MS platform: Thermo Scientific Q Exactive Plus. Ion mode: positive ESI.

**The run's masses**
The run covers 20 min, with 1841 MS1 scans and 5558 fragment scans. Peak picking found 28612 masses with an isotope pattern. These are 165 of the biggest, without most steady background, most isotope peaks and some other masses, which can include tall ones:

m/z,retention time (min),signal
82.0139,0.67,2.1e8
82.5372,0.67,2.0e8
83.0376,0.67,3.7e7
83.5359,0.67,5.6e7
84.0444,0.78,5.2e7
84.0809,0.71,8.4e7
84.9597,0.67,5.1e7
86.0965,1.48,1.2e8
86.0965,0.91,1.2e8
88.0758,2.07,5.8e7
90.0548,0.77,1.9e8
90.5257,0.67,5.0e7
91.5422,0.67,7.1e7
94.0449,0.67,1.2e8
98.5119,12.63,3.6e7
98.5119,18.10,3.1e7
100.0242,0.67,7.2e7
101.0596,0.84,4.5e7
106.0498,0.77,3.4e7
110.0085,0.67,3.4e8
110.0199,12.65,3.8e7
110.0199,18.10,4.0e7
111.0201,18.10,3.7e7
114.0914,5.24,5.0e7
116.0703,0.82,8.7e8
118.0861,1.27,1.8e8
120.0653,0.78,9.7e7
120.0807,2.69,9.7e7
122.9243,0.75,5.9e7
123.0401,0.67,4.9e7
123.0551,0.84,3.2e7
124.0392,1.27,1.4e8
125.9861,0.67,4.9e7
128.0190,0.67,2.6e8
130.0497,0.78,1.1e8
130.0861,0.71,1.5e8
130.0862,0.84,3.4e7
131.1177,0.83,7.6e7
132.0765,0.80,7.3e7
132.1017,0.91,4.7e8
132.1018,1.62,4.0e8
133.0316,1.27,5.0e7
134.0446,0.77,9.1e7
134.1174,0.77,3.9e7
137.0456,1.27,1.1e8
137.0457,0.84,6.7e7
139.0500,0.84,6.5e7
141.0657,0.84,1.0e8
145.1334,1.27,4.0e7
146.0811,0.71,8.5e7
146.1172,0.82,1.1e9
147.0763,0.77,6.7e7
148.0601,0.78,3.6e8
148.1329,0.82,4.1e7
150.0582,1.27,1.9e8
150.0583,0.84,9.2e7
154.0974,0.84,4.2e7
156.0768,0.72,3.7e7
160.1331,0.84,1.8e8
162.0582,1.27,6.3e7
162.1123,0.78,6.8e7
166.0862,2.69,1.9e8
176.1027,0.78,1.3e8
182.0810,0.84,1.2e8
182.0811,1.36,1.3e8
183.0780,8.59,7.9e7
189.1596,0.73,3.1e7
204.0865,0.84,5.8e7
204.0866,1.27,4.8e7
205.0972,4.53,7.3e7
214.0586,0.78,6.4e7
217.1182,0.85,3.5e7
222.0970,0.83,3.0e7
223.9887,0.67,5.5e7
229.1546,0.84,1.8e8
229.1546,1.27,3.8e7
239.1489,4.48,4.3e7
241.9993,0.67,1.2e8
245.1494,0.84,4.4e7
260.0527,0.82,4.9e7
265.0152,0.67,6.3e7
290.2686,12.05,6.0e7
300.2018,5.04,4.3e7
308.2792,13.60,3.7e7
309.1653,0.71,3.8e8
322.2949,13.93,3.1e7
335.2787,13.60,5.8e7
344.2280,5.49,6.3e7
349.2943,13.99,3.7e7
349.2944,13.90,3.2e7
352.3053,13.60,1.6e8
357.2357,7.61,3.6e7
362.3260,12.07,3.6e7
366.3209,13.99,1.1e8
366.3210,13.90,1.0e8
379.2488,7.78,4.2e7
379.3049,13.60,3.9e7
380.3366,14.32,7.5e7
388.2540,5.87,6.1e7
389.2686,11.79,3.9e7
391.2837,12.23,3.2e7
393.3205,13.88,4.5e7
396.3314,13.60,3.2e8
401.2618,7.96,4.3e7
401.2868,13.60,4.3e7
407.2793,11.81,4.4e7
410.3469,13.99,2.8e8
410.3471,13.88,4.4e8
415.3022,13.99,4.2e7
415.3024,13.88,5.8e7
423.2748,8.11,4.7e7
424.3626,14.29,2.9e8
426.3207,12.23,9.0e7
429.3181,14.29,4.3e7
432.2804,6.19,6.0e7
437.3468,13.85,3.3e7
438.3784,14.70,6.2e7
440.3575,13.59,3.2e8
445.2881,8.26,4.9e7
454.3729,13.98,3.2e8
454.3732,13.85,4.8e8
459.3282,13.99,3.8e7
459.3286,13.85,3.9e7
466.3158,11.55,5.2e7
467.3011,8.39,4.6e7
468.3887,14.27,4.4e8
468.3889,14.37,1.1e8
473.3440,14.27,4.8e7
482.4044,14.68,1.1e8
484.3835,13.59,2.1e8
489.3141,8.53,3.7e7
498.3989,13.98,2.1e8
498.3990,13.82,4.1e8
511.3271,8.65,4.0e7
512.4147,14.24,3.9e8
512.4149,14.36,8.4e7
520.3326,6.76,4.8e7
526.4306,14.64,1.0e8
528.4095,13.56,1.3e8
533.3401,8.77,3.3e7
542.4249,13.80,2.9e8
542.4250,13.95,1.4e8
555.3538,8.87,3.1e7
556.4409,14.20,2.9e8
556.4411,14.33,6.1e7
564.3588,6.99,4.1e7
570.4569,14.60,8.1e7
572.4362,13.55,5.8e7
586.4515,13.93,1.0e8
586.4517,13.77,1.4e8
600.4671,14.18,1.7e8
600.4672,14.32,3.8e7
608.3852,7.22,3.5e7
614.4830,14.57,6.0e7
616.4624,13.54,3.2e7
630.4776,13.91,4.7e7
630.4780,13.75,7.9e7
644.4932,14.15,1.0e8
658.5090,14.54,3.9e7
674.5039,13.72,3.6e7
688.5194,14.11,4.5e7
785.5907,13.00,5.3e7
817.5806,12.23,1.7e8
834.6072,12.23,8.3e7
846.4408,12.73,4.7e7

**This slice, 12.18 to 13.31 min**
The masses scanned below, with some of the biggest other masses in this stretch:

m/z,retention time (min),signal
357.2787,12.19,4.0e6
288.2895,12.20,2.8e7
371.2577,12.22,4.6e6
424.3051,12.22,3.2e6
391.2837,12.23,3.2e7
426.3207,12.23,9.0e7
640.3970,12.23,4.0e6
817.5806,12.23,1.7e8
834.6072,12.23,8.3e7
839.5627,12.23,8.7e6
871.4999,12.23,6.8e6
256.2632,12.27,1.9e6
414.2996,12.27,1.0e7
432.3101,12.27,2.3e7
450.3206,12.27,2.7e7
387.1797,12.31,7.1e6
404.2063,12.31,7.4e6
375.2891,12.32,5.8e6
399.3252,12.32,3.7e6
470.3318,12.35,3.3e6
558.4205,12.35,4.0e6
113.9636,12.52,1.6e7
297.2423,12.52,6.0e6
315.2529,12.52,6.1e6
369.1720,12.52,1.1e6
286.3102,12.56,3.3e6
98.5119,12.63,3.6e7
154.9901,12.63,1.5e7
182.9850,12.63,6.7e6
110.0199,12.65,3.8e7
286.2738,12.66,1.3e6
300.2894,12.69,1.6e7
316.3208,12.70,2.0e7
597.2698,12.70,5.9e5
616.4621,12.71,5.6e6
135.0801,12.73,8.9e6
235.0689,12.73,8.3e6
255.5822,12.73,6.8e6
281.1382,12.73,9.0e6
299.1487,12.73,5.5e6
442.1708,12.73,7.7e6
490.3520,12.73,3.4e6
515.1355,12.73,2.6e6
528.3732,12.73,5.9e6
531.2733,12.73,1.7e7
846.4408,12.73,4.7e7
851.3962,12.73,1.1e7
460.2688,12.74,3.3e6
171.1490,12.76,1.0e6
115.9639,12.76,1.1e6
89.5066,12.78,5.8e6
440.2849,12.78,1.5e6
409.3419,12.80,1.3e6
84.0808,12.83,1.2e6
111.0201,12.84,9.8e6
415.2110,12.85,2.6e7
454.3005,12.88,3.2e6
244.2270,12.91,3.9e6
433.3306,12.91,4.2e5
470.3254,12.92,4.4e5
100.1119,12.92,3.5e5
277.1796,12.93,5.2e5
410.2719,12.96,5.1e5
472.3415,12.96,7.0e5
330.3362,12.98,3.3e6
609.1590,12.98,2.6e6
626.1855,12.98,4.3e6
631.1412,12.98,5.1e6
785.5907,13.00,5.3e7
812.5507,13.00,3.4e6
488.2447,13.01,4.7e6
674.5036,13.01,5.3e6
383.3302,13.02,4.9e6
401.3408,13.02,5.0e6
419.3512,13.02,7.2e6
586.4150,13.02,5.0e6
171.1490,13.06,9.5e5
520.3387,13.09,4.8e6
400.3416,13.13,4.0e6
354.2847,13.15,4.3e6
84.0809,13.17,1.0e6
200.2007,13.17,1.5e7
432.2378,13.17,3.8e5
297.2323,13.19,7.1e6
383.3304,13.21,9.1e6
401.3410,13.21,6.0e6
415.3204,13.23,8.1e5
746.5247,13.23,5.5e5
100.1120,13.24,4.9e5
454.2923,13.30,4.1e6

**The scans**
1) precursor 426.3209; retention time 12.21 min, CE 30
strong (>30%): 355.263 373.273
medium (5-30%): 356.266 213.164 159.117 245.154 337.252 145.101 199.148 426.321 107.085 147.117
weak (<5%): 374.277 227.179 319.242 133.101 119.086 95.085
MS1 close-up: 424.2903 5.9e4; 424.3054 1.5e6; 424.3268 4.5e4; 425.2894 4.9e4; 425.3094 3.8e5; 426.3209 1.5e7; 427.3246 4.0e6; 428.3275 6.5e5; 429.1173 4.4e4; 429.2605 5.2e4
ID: C24H40O5, seen as [M+NH4]+. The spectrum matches cholic acid, CC(CCC(=O)O)C1CCC2C3C(O)CC4CC(O)CCC4(C)C3CC(O)C12C (MSI level 2). Class: Steroids and steroid derivatives.
Peak assignments: m/z 426.321 precursor; m/z 373.273 C24H37O3+; m/z 355.263 C24H35O2+; m/z 337.252 C24H33O+; m/z 227.179 C17H23+; m/z 213.164 C16H21+; m/z 199.148 C15H19+; m/z 159.117 C12H15+; m/z 147.117 C11H15+; m/z 145.101 C11H13+; m/z 119.086 C9H11+; m/z 107.085 C8H11+; m/z 95.085 C7H11+

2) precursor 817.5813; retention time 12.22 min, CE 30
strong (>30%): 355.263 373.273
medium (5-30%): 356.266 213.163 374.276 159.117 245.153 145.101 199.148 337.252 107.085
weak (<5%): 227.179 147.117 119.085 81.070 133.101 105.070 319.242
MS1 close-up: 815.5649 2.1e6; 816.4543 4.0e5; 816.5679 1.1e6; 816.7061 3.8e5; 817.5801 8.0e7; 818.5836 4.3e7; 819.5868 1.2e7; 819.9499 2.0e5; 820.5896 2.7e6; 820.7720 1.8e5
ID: Appears at about the same time as scan 1, and the two masses fit one molecule, C24H40O5, as [M+NH4]+ there and [2M+H]+ here. That would make the ion C48H81O10+.
Peak assignments: m/z 373.273 C24H37O3+; m/z 355.263 C24H35O2+; m/z 337.252 C24H33O+; m/z 319.242 C24H31+; m/z 245.153 C16H21O2+; m/z 227.179 C17H23+; m/z 213.163 C16H21+; m/z 199.148 C15H19+; m/z 159.117 C12H15+; m/z 147.117 C11H15+; m/z 145.101 C11H13+; m/z 119.085 C9H11+; m/z 107.085 C8H11+; m/z 105.070 C8H9+; m/z 81.070 C6H9+

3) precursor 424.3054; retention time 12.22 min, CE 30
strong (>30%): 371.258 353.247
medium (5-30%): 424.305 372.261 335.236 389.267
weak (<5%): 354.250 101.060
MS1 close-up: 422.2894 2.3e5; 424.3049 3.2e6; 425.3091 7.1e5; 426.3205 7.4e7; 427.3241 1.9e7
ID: [M+NH4]+ of C24H38O5; probably 3-Dehydrocholic acid, CC(CCC(=O)O)C1CCC2C3C(O)CC4CC(=O)CCC4(C)C3CC(O)C12C or a near isomer. (p = 0.88). Likely class: Steroids and steroid derivatives.
Ranked candidates for C24H38O5 [M+NH4]+: 3-Dehydrocholic acid, CC(CCC(=O)O)C1CCC2C3C(O)CC4CC(=O)CCC4(C)C3CC(O)C12C 20%; other 80%
Peak assignments: m/z 424.305 precursor; m/z 389.267 C24H37O4+; m/z 371.258 C24H35O3+; m/z 353.247 C24H33O2+; m/z 335.236 C24H31O+; m/z 101.060 C5H9O2+

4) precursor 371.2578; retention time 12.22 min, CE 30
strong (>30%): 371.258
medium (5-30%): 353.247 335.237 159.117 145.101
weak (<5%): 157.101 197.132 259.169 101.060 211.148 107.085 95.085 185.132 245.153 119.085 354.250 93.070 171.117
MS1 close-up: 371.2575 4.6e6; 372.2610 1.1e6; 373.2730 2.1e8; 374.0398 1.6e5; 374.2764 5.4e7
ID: Appears at about the same time as scan 3, and together they fit one molecule, C24H38O5, as [M+NH4]+ there and [M+H-2H2O]+ here. That would make the ion C24H35O3+.
Peak assignments: m/z 371.258 precursor; m/z 353.247 C24H33O2+; m/z 335.237 C24H31O+; m/z 259.169 C17H23O2+; m/z 245.153 C16H21O2+; m/z 211.148 C16H19+; m/z 197.132 C15H17+; m/z 185.132 C14H17+; m/z 171.117 C13H15+; m/z 159.117 C12H15+; m/z 157.101 C12H13+; m/z 145.101 C11H13+; m/z 119.085 C9H11+; m/z 107.085 C8H11+; m/z 101.060 C5H9O2+; m/z 95.085 C7H11+; m/z 93.070 C7H9+

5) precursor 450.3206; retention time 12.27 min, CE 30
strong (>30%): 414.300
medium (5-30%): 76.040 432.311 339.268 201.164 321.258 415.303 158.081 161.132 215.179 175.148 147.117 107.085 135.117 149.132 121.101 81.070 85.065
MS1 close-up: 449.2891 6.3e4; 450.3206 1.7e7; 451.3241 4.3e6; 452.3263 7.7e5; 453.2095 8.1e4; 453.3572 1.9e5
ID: Neutral formula C26H43NO5 ([M+H]+); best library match Glycoursodeoxycholic acid, SMILES C12(C)CCC3C(C(O)CC4CC(O)CCC43C)C1CCC2C(C)CCC(=O)NCC(=O)O. The spectrum does not separate it from glycodeoxycholic acid (CC(CCC(=O)NCC(=O)O)C1CCC2C3CCC4CC(O)CCC4(C)C3CC(O)C12C). Class: Lipids and lipid-like molecules / Steroids and steroid derivatives.
Peak assignments: m/z 432.311 C26H42NO4+; m/z 414.300 C26H40NO3+; m/z 339.268 C24H35O+; m/z 321.258 C24H33+; m/z 215.179 C16H23+; m/z 201.164 C15H21+; m/z 175.148 C13H19+; m/z 161.132 C12H17+; m/z 158.081 C7H12NO3+; m/z 149.132 C11H17+; m/z 147.117 C11H15+; m/z 135.117 C10H15+; m/z 121.101 C9H13+; m/z 107.085 C8H11+; m/z 85.065 C5H9O+; m/z 81.070 C6H9+; m/z 76.040 C2H6NO2+

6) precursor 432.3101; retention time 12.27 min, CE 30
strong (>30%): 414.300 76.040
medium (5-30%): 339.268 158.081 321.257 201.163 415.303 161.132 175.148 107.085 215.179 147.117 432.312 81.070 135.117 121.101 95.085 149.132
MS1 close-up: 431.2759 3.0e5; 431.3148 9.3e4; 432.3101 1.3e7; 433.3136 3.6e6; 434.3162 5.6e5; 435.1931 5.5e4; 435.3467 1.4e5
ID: Comes out with scan 5, and together they fit one molecule, C26H43NO5, as [M+H]+ there and [M+H-H2O]+ here. That would make the ion C26H42NO4+.
Peak assignments: m/z 432.312 precursor; m/z 414.300 C26H40NO3+; m/z 339.268 C24H35O+; m/z 321.257 C24H33+; m/z 215.179 C16H23+; m/z 201.163 C15H21+; m/z 175.148 C13H19+; m/z 161.132 C12H17+; m/z 158.081 C7H12NO3+; m/z 149.132 C11H17+; m/z 147.117 C11H15+; m/z 135.117 C10H15+; m/z 121.101 C9H13+; m/z 107.085 C8H11+; m/z 95.085 C7H11+; m/z 81.070 C6H9+; m/z 76.040 C2H6NO2+

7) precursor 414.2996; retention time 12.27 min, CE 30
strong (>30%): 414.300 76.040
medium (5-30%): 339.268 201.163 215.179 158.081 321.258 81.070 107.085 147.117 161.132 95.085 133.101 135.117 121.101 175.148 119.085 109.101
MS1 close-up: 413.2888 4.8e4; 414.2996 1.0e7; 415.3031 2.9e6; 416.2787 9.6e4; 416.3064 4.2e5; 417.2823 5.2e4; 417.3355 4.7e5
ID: Comes out with scan 5, and together they fit one molecule, C26H43NO5, as [M+H]+ there and [M+H-2H2O]+ here. So this ion is probably C26H40NO3+.
Peak assignments: m/z 414.300 precursor; m/z 339.268 C24H35O+; m/z 321.258 C24H33+; m/z 215.179 C16H23+; m/z 201.163 C15H21+; m/z 175.148 C13H19+; m/z 161.132 C12H17+; m/z 158.081 C7H12NO3+; m/z 147.117 C11H15+; m/z 135.117 C10H15+; m/z 121.101 C9H13+; m/z 119.085 C9H11+; m/z 109.101 C8H13+; m/z 107.085 C8H11+; m/z 95.085 C7H11+; m/z 81.070 C6H9+; m/z 76.040 C2H6NO2+

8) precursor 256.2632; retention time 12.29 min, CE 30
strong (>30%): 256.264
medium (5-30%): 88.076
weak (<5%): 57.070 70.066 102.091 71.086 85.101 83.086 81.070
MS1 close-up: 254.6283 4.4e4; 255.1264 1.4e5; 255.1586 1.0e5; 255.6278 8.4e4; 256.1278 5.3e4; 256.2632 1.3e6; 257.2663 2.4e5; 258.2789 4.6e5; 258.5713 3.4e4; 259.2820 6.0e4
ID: Ion formula C16H34NO+; adduct and structure open. (p = 1.00). Likely class: Fatty Acyls.
Peak assignments: m/z 256.264 precursor; m/z 102.091 C5H12NO+; m/z 88.076 C4H10NO+; m/z 85.101 C6H13+; m/z 83.086 C6H11+; m/z 81.070 C6H9+; m/z 71.086 C5H11+; m/z 70.066 C4H8N+; m/z 57.070 C4H9+

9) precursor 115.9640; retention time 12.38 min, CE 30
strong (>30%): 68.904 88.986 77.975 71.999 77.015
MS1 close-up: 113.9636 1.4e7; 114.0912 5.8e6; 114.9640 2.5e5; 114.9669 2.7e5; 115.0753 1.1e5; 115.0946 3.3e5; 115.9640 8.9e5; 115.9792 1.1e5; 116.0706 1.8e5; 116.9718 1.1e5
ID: Likely inorganic or metal-containing ion. (p = 0.65)

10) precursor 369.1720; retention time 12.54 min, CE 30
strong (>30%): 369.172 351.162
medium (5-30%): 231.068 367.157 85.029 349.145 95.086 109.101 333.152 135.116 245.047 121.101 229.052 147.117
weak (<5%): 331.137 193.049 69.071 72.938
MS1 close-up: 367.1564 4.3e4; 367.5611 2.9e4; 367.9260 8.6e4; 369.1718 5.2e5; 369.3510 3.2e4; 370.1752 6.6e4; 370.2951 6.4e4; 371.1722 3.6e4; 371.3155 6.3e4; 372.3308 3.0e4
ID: Probably not a sample metabolite as such: iron adduct ion, FeC18H33O4+. (p = 0.64)

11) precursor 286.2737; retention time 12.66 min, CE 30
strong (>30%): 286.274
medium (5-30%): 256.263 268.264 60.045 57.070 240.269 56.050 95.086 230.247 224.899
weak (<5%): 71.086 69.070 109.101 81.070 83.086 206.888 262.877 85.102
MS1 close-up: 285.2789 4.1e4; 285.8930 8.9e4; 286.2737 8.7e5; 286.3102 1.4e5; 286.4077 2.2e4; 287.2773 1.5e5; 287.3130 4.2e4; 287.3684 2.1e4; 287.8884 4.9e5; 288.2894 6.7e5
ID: Ion formula C17H36NO2+; adduct and structure open. (p = 1.00). Likely class: Organooxygen compounds.
Peak assignments: m/z 286.274 precursor; m/z 268.264 C17H34NO+; m/z 256.263 C16H34NO+; m/z 240.269 C16H34N+; m/z 230.247 C14H32NO+; m/z 109.101 C8H13+; m/z 95.086 C7H11+; m/z 85.102 C6H13+; m/z 83.086 C6H11+; m/z 81.070 C6H9+; m/z 71.086 C5H11+; m/z 69.070 C5H9+; m/z 60.045 C2H6NO+; m/z 57.070 C4H9+; m/z 56.050 C3H6N+

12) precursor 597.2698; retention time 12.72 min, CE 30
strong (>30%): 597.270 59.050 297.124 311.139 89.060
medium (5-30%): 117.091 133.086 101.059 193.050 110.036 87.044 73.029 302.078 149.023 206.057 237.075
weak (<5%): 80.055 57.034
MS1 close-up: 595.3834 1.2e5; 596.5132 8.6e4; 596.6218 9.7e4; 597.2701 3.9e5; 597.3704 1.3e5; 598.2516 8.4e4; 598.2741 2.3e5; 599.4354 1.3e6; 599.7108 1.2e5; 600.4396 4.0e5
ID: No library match. Formula: undetermined. Small ions: 117.091 C6H13O2+, 89.060 C4H9O2+, 87.044 C4H7O2+, 73.029 C3H5O2+, 59.050 C3H7O+, 57.034 C3H5O+. Often a marker: 89.060 (polyethylene glycol unit); isomers are possible.

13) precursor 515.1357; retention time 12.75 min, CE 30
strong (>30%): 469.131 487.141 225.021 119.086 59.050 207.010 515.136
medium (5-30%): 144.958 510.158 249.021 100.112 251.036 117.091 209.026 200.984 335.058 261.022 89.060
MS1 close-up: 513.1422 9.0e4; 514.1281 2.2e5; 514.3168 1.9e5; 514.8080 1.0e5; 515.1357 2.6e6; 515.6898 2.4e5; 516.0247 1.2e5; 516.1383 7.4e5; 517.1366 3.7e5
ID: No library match. Formula: undetermined. Mass differences fit CO to 487.141, CH2O2 to 469.131. Small ions: 119.086 C9H11+, 117.091 C6H13O2+, 100.112 C6H14N+, 89.060 C4H9O2+, 59.050 C3H7O+. Often a marker: 89.060 (polyethylene glycol unit); isomers are possible.

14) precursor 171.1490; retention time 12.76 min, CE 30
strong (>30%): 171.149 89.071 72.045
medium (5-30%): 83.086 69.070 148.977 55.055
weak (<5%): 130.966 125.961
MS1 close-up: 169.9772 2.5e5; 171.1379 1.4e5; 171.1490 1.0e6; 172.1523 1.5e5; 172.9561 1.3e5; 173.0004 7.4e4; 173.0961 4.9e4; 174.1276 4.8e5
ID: Likely formula C9H18N2O ([M+H]+, ion C9H19N2O+). (p = 0.89).
Ranked candidates for C9H18N2O [M+H]+: 3-Cyclohexyl-1,1-dimethylurea, CN(C)C(=O)NC1CCCCC1 28%; other 72%
Peak assignments: m/z 171.149 precursor; m/z 89.071 C3H9N2O+; m/z 83.086 C6H11+; m/z 72.045 C3H6NO+; m/z 69.070 C5H9+; m/z 55.055 C4H7+

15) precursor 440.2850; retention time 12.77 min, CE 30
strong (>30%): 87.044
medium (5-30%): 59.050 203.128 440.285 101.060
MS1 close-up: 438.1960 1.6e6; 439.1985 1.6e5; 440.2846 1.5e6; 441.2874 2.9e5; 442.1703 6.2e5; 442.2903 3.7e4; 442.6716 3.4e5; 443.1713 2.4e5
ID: Formula C20H38O9 ([M+NH4]+), rings plus double bonds: 2. No structure assigned.
Peak assignments: m/z 440.285 precursor; m/z 203.128 C10H19O4+; m/z 101.060 C5H9O2+; m/z 87.044 C4H7O2+; m/z 59.050 C3H7O+

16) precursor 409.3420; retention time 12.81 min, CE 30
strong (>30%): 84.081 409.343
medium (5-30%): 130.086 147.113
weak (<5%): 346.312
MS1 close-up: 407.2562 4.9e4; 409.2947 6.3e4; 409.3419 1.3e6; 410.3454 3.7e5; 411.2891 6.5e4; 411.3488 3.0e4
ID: Likely formula C24H44N2O3 ([M+H]+, ion C24H45N2O3+). (p = 0.99). Likely class: Carboxylic acids and derivatives.
Peak assignments: m/z 409.343 precursor; m/z 346.312 C23H40NO+; m/z 147.113 C6H15N2O2+; m/z 130.086 C6H12NO2+; m/z 84.081 C5H10N+

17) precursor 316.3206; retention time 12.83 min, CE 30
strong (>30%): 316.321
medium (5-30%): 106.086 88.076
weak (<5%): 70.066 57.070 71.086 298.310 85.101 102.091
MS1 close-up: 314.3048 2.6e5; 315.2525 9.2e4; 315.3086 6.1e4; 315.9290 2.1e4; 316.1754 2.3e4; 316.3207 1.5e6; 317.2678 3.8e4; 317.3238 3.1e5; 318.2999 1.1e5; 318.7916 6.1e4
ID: Ion formula C19H42NO2+; adduct and structure open. (p = 1.00).
Peak assignments: m/z 316.321 precursor; m/z 298.310 C19H40NO+; m/z 85.101 C6H13+; m/z 71.086 C5H11+; m/z 57.070 C4H9+

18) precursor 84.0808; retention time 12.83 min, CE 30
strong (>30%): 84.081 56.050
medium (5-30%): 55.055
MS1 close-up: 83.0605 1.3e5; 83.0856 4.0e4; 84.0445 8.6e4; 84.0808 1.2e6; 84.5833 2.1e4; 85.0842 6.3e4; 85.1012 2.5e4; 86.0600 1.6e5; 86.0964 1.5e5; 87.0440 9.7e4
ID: Ion formula C5H10N+; adduct and structure open. (p = 1.00).
Peak assignments: m/z 84.081 precursor; m/z 56.050 C3H6N+; m/z 55.055 C4H7+

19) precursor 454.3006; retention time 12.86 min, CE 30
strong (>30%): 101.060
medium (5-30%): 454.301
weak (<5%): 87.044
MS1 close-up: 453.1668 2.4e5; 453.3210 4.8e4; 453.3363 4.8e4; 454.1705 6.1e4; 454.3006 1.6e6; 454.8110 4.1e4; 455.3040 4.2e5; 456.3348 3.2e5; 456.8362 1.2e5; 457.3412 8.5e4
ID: C21H44NO9+ fits the precursor's mass; [M+NH4]+ of C21H40O9. Structure not assigned.
Peak assignments: m/z 454.301 precursor; m/z 101.060 C5H9O2+; m/z 87.044 C4H7O2+

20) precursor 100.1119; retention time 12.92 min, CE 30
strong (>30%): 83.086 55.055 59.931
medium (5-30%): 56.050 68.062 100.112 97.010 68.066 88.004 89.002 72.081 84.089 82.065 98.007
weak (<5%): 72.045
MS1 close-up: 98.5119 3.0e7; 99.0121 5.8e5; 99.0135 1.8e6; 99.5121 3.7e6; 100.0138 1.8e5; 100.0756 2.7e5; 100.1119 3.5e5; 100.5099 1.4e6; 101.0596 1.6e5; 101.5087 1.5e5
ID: Likely formula C6H13N ([M+H]+, ion C6H14N+). (p = 0.94).
Ranked candidates for C6H13N [M+H]+: Cyclohexylamine, NC1CCCCC1 28%; other 72%
Peak assignments: m/z 100.112 precursor; m/z 83.086 C6H11+; m/z 72.081 C4H10N+; m/z 56.050 C3H6N+; m/z 55.055 C4H7+

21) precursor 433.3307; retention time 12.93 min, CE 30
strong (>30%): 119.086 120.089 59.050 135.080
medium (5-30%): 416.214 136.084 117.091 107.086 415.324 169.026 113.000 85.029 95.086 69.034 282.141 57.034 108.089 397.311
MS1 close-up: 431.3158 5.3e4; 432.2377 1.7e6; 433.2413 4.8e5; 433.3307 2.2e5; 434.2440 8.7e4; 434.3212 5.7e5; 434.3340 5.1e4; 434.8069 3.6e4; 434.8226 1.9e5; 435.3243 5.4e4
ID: Ion formula C27H45O4+; adduct and structure open. (p = 0.91).
Peak assignments: m/z 397.311 C27H41O2+; m/z 135.080 C9H11O+; m/z 119.086 C9H11+; m/z 117.091 C6H13O2+; m/z 107.086 C8H11+; m/z 95.086 C7H11+; m/z 85.029 C4H5O2+; m/z 69.034 C4H5O+; m/z 59.050 C3H7O+; m/z 57.034 C3H5O+

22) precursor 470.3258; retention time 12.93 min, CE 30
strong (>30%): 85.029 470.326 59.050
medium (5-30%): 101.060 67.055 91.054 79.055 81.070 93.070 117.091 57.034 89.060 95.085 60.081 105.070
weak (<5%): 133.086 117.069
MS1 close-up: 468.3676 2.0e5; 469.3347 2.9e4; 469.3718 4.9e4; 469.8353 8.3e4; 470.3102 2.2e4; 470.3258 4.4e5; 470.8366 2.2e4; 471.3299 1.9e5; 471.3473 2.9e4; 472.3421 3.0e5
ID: Ion formula C29H44NO4+; adduct and structure open. (p = 0.99). Likely class: Fatty Acyls.
Peak assignments: m/z 470.326 precursor; m/z 117.091 C6H13O2+; m/z 117.069 C9H9+; m/z 105.070 C8H9+; m/z 101.060 C5H9O2+; m/z 95.085 C7H11+; m/z 93.070 C7H9+; m/z 91.054 C7H7+; m/z 85.029 C4H5O2+; m/z 81.070 C6H9+; m/z 79.055 C6H7+; m/z 67.055 C5H7+; m/z 60.081 C3H10N+; m/z 59.050 C3H7O+; m/z 57.034 C3H5O+

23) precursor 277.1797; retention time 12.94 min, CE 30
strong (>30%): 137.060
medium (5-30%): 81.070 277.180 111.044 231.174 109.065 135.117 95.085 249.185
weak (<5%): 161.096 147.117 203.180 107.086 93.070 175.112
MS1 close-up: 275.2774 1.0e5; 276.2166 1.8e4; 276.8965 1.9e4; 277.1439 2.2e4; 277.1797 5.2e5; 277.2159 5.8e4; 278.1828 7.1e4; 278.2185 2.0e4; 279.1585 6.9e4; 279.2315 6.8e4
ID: Ion formula C17H25O3+; adduct and structure open. (p = 1.00).
Peak assignments: m/z 277.180 precursor; m/z 249.185 C16H25O2+; m/z 231.174 C16H23O+; m/z 203.180 C15H23+; m/z 175.112 C12H15O+; m/z 161.096 C11H13O+; m/z 147.117 C11H15+; m/z 137.060 C8H9O2+; m/z 135.117 C10H15+; m/z 111.044 C6H7O2+; m/z 109.065 C7H9O+; m/z 107.086 C8H11+; m/z 95.085 C7H11+; m/z 93.070 C7H9+; m/z 81.070 C6H9+

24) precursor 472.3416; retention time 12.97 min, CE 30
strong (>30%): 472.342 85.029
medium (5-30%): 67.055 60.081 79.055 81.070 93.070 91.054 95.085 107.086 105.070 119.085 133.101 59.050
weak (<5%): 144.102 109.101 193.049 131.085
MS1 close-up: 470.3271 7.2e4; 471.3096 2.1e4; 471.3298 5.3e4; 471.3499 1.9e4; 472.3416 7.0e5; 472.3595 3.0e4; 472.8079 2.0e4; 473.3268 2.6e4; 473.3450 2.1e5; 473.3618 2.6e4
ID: Ion formula C29H46NO4+; adduct and structure open. (p = 1.00). Likely class: Fatty Acyls.
Peak assignments: m/z 472.342 precursor; m/z 193.049 C10H9O4+; m/z 144.102 C7H14NO2+; m/z 131.085 C10H11+; m/z 119.085 C9H11+; m/z 109.101 C8H13+; m/z 107.086 C8H11+; m/z 105.070 C8H9+; m/z 95.085 C7H11+; m/z 93.070 C7H9+; m/z 91.054 C7H7+; m/z 85.029 C4H5O2+; m/z 81.070 C6H9+; m/z 79.055 C6H7+; m/z 67.055 C5H7+; m/z 60.081 C3H10N+; m/z 59.050 C3H7O+

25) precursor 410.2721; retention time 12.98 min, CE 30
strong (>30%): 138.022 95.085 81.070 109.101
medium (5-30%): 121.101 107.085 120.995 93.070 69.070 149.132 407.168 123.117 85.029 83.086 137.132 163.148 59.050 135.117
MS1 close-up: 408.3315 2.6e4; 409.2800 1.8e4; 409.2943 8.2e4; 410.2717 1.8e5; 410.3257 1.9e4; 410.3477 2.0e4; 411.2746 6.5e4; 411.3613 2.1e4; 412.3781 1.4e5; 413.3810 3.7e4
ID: Best ion formula, uncertain: C23H40NO3S+. (p = 0.61). Likely class: Prenol lipids.
Ranked candidates for C23H39NO3S [M+H]+: CC(C)=CCCC(C)=CCCC(C)=CCCC(C)=CCNC(=O)CS(C)(=O)=O (in silico) 13%; other 87%
Peak assignments: m/z 163.148 C12H19+; m/z 149.132 C11H17+; m/z 138.022 C3H8NO3S+; m/z 137.132 C10H17+; m/z 135.117 C10H15+; m/z 123.117 C9H15+; m/z 121.101 C9H13+; m/z 120.995 C3H5O3S+; m/z 109.101 C8H13+; m/z 107.085 C8H11+; m/z 95.085 C7H11+; m/z 93.070 C7H9+; m/z 85.029 C4H5O2+; m/z 83.086 C6H11+; m/z 81.070 C6H9+; m/z 69.070 C5H9+; m/z 59.050 C3H7O+

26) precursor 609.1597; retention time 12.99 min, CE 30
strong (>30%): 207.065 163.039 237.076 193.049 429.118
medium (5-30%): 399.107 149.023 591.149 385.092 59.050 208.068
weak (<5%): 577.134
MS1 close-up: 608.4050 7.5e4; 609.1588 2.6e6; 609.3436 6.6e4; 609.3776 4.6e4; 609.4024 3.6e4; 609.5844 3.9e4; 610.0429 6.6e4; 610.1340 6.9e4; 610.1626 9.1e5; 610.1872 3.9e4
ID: Likely formula C31H28O13 ([M+H]+, ion C31H29O13+). (p = 0.97).
Peak assignments: m/z 591.149 C31H27O12+; m/z 577.134 C30H25O12+; m/z 429.118 C22H21O9+; m/z 399.107 C21H19O8+; m/z 385.092 C20H17O8+; m/z 237.076 C12H13O5+; m/z 207.065 C11H11O4+; m/z 193.049 C10H9O4+; m/z 163.039 C9H7O3+; m/z 149.023 C8H5O3+; m/z 59.050 C3H7O+

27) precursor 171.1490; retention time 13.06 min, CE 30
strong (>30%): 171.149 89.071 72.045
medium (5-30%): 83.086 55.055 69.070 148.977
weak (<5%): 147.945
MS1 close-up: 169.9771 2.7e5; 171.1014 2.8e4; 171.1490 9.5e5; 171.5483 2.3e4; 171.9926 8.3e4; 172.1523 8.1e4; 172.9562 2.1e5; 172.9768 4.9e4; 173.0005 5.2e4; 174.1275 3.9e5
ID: Likely formula C9H18N2O ([M+H]+, ion C9H19N2O+). (p = 0.90).
Ranked candidates for C9H18N2O [M+H]+: 3-Cyclohexyl-1,1-dimethylurea, CN(C)C(=O)NC1CCCCC1 28%; other 72%
Peak assignments: m/z 171.149 precursor; m/z 89.071 C3H9N2O+; m/z 83.086 C6H11+; m/z 72.045 C3H6NO+; m/z 69.070 C5H9+; m/z 55.055 C4H7+

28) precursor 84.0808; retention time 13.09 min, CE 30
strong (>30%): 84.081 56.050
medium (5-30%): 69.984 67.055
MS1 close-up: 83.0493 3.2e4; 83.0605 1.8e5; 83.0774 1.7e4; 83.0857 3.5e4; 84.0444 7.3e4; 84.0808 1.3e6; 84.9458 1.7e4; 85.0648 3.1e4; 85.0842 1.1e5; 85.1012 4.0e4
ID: Ion formula C5H10N+; adduct and structure open. Possibly formed in the source. (p = 1.00).
Peak assignments: m/z 84.081 precursor; m/z 67.055 C5H7+; m/z 56.050 C3H6N+

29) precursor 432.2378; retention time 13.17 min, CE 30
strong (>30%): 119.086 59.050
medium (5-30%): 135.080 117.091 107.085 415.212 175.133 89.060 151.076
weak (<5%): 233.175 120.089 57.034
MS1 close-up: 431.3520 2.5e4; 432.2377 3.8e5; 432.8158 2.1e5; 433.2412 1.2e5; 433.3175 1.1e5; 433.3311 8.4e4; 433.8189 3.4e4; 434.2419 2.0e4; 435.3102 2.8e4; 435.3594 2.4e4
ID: Best ion formula, uncertain: C24H34NO6+. (p = 0.55).
Peak assignments: m/z 415.212 C24H31O6+; m/z 233.175 C12H25O4+; m/z 175.133 C9H19O3+; m/z 151.076 C9H11O2+; m/z 135.080 C9H11O+; m/z 119.086 C9H11+; m/z 117.091 C6H13O2+; m/z 107.085 C8H11+; m/z 59.050 C3H7O+; m/z 57.034 C3H5O+

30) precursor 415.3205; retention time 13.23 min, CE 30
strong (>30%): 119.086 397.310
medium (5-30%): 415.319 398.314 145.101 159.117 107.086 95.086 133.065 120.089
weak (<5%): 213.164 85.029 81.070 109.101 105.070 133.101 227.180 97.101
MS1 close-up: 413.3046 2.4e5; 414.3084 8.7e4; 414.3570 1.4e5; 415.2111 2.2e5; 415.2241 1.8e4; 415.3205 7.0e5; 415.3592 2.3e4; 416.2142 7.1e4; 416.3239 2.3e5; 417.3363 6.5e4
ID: Ion formula C27H43O3+; adduct and structure open. (p = 1.00).
Peak assignments: m/z 415.319 precursor; m/z 397.310 C27H41O2+; m/z 227.180 C17H23+; m/z 213.164 C16H21+; m/z 159.117 C12H15+; m/z 145.101 C11H13+; m/z 133.065 C9H9O+; m/z 119.086 C9H11+; m/z 109.101 C8H13+; m/z 107.086 C8H11+; m/z 105.070 C8H9+; m/z 97.101 C7H13+; m/z 95.086 C7H11+; m/z 85.029 C4H5O2+; m/z 81.070 C6H9+

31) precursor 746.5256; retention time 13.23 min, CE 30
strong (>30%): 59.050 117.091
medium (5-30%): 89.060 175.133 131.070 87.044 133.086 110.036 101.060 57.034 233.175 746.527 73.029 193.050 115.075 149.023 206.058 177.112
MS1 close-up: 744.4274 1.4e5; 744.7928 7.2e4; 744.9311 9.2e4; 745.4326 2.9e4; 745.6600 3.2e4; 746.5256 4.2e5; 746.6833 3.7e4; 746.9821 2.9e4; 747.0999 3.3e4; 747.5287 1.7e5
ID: Best ion formula, uncertain: C36H76NO14+. The call may need more than this one scan. (p = 0.67).
Ranked candidates for C36H72O14 [M+NH4]+: CCCCCCCCCCCC(=O)OCCOCCOCCOCCOCCOCCOCCOCCOCCOCCOCCOCCO 27%; other 73%
Peak assignments: m/z 746.527 precursor; m/z 233.175 C12H25O4+; m/z 193.050 C10H9O4+; m/z 177.112 C8H17O4+; m/z 175.133 C9H19O3+; m/z 149.023 C8H5O3+; m/z 131.070 C6H11O3+; m/z 117.091 C6H13O2+; m/z 115.075 C6H11O2+; m/z 110.036 C6H6O2+•; m/z 101.060 C5H9O2+; m/z 89.060 C4H9O2+; m/z 87.044 C4H7O2+; m/z 73.029 C3H5O2+; m/z 59.050 C3H7O+; m/z 57.034 C3H5O+

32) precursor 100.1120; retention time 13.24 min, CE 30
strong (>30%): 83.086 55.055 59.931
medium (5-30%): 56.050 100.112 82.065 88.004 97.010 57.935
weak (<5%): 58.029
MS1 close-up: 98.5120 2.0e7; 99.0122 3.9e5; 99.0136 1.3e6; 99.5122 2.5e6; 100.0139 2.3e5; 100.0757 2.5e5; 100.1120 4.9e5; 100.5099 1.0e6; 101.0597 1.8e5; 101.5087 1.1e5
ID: Likely formula C6H13N ([M+H]+, ion C6H14N+). (p = 0.95).
Ranked candidates for C6H13N [M+H]+: Cyclohexylamine, NC1CCCCC1 28%; other 72%
Peak assignments: m/z 100.112 precursor; m/z 83.086 C6H11+; m/z 56.050 C3H6N+; m/z 55.055 C4H7+

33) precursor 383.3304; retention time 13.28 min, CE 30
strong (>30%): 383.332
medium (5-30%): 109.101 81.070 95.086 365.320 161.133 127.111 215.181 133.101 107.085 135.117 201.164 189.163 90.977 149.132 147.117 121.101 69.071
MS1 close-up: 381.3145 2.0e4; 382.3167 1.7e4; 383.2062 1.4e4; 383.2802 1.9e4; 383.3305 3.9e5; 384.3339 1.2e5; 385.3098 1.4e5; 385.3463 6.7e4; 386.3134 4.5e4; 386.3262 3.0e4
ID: Ion formula C27H43O+; adduct and structure open. (p = 0.99). Likely class: Steroids and steroid derivatives.
Ranked candidates: 24S,25-dihydroxycholesterol, CC(CCC(O)C(C)(C)O)C1CCC2C3CC=C4CC(O)CCC4(C)C3CCC12C as [M+H-2H2O]+ 9%; 24,26-dihydroxycholesterol, CC(CO)C(O)CCC(C)C1CCC2C3CC=C4CC(O)CCC4(C)C3CCC12C as [M+H-2H2O]+ 8%; 24-oxocholesterol (LMST01010133), CC(C)C(=O)CCC(C)C1CCC2C3CC=C4CC(O)CCC4(C)C3CCC12C as [M+H-H2O]+ 7%; cholest-5-ene-3beta,7alpha,26-triol, CC(CO)CCCC(C)C1CCC2C3C(O)C=C4CC(O)CCC4(C)C3CCC12C as [M+H-2H2O]+ 7%; CC(CCC(O)(O)C(C)C)C1CCC2C3CC=C4CC(O)CCC4(C)C3CCC12C as [M+H-2H2O]+ 5%; other 64%
Peak assignments: m/z 383.332 precursor; m/z 365.320 C27H41+; m/z 201.164 C15H21+; m/z 189.163 C14H21+; m/z 161.133 C12H17+; m/z 149.132 C11H17+; m/z 147.117 C11H15+; m/z 135.117 C10H15+; m/z 127.111 C8H15O+; m/z 121.101 C9H13+; m/z 109.101 C8H13+; m/z 107.085 C8H11+; m/z 95.086 C7H11+; m/z 81.070 C6H9+; m/z 69.071 C5H9+

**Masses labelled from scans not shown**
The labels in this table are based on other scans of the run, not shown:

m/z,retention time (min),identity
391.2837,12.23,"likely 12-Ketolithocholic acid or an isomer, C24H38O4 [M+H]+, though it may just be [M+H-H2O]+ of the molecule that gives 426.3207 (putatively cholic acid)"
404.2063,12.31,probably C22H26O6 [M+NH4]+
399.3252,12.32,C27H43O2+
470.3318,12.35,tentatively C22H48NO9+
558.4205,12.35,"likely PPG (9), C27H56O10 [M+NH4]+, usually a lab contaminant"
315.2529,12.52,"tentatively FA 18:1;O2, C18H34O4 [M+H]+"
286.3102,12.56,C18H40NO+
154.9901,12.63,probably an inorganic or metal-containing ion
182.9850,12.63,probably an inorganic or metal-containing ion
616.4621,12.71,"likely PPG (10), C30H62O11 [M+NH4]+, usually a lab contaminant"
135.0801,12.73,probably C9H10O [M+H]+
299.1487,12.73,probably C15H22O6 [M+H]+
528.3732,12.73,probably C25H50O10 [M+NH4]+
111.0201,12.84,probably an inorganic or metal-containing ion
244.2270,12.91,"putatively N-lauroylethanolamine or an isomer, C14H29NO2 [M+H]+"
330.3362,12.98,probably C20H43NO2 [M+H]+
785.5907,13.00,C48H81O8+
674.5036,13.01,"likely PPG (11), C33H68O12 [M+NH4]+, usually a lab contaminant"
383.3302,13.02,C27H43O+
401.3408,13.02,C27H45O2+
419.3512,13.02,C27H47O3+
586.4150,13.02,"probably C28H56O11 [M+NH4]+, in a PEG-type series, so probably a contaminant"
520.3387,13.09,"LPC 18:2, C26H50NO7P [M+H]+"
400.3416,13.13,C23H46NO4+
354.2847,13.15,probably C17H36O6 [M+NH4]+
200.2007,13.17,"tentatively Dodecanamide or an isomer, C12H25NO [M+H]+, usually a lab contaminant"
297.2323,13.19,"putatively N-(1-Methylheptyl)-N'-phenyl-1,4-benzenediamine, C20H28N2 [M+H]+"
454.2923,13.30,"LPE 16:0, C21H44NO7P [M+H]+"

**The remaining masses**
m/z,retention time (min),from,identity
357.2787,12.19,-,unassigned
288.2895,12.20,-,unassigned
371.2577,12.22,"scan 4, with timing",probably [M+H-2H2O]+ of the molecule that gives 424.3051 (likely 3-Dehydrocholic acid or an isomer)
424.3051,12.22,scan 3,"likely 3-Dehydrocholic acid or an isomer, C24H38O5 [M+NH4]+"
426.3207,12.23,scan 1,"putatively cholic acid, C24H40O5 [M+NH4]+"
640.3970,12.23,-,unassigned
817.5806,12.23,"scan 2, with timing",probably [2M+H]+ of the molecule that gives 426.3207 (putatively cholic acid)
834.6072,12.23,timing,probably [2M+NH4]+ of the molecule that gives 426.3207 (putatively cholic acid)
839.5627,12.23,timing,probably [2M+Na]+ of the molecule that gives 426.3207 (putatively cholic acid)
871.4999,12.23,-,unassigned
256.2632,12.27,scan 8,C16H34NO+
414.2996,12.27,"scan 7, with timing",probably [M+H-2H2O]+ of the molecule that gives 450.3206 (putatively Glycoursodeoxycholic acid or an isomer)
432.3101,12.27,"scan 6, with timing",probably [M+H-H2O]+ of the molecule that gives 450.3206 (putatively Glycoursodeoxycholic acid or an isomer)
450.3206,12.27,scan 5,"putatively Glycoursodeoxycholic acid or an isomer, C26H43NO5 [M+H]+"
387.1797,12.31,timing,probably [M+H]+ of the molecule that gives 404.2063 (C22H26O6)
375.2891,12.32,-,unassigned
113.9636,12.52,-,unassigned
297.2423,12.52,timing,probably [M+H-H2O]+ of the molecule that gives 315.2529 (tentatively FA 18:1;O2)
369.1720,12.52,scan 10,probably an iron adduct ion
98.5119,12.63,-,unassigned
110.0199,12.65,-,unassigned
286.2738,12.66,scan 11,C17H36NO2+
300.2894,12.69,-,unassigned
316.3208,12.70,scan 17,C19H42NO2+
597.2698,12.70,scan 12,unassigned
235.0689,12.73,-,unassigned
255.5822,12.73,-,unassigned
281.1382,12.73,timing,probably [M+H-H2O]+ of the molecule that gives 299.1487 (C15H22O6)
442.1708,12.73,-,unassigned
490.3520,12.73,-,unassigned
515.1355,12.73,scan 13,unassigned
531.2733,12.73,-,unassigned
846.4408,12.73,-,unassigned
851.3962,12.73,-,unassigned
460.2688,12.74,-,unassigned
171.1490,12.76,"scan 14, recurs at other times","probably C9H18N2O [M+H]+ (perhaps background, or a peak's tail)"
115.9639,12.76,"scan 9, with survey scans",probably an isotope peak of 113.9636
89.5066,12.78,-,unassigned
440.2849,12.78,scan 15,probably C20H38O9 [M+NH4]+
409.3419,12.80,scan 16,probably C24H44N2O3 [M+H]+
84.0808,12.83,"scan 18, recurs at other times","C5H10N+ (perhaps background, or a peak's tail)"
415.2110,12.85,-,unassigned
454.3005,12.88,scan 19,probably C21H40O9 [M+NH4]+
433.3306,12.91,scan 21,C27H45O4+
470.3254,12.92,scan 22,C29H44NO4+
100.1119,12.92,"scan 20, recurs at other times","probably C6H13N [M+H]+ (perhaps background, or a peak's tail)"
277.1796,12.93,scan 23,C17H25O3+
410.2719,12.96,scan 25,tentatively C23H40NO3S+
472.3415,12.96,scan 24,C29H46NO4+
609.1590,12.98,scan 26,probably C31H28O13 [M+H]+
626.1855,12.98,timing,probably [M+NH4]+ of the molecule that gives 609.1590 (C31H28O13)
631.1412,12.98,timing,probably [M+Na]+ of the molecule that gives 609.1590 (C31H28O13)
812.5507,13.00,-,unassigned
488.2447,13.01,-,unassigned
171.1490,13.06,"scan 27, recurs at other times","probably C9H18N2O [M+H]+ (perhaps background, or a peak's tail)"
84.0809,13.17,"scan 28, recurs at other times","C5H10N+ (perhaps background, or a peak's tail)"
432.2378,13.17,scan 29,tentatively C24H34NO6+
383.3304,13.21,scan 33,C27H43O+
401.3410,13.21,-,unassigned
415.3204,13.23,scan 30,C27H43O3+
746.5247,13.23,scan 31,tentatively C36H76NO14+
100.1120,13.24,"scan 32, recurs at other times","probably C6H13N [M+H]+ (perhaps background, or a peak's tail)"

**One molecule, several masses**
- At 12.22 min, 2 masses probably come from one molecule, likely 3-Dehydrocholic acid or an isomer (C24H38O5): 424.3051 [M+NH4]+ and 371.2577 [M+H-2H2O]+.
- At 12.23 min, 4 masses probably come from one molecule, putatively cholic acid (C24H40O5): 426.3207 [M+NH4]+, 817.5806 [2M+H]+, 839.5627 [2M+Na]+ and 834.6072 [2M+NH4]+.
- At 12.27 min, 3 masses probably come from one molecule, putatively Glycoursodeoxycholic acid or an isomer (C26H43NO5): 450.3206 [M+H]+, 432.3101 [M+H-H2O]+ and 414.2996 [M+H-2H2O]+.
- At 12.31 min, 2 masses probably come from one molecule, C22H26O6: 404.2063 [M+NH4]+ and 387.1797 [M+H]+.
- At 12.52 min, 2 masses probably come from one molecule, tentatively FA 18:1;O2 (C18H34O4): 315.2529 [M+H]+ and 297.2423 [M+H-H2O]+.
- At 12.73 min, 2 masses probably come from one molecule, C15H22O6: 299.1487 [M+H]+ and 281.1382 [M+H-H2O]+.
- At 12.98 min, 3 masses probably come from one molecule, C31H28O13: 609.1590 [M+H]+, 631.1412 [M+Na]+ and 626.1855 [M+NH4]+.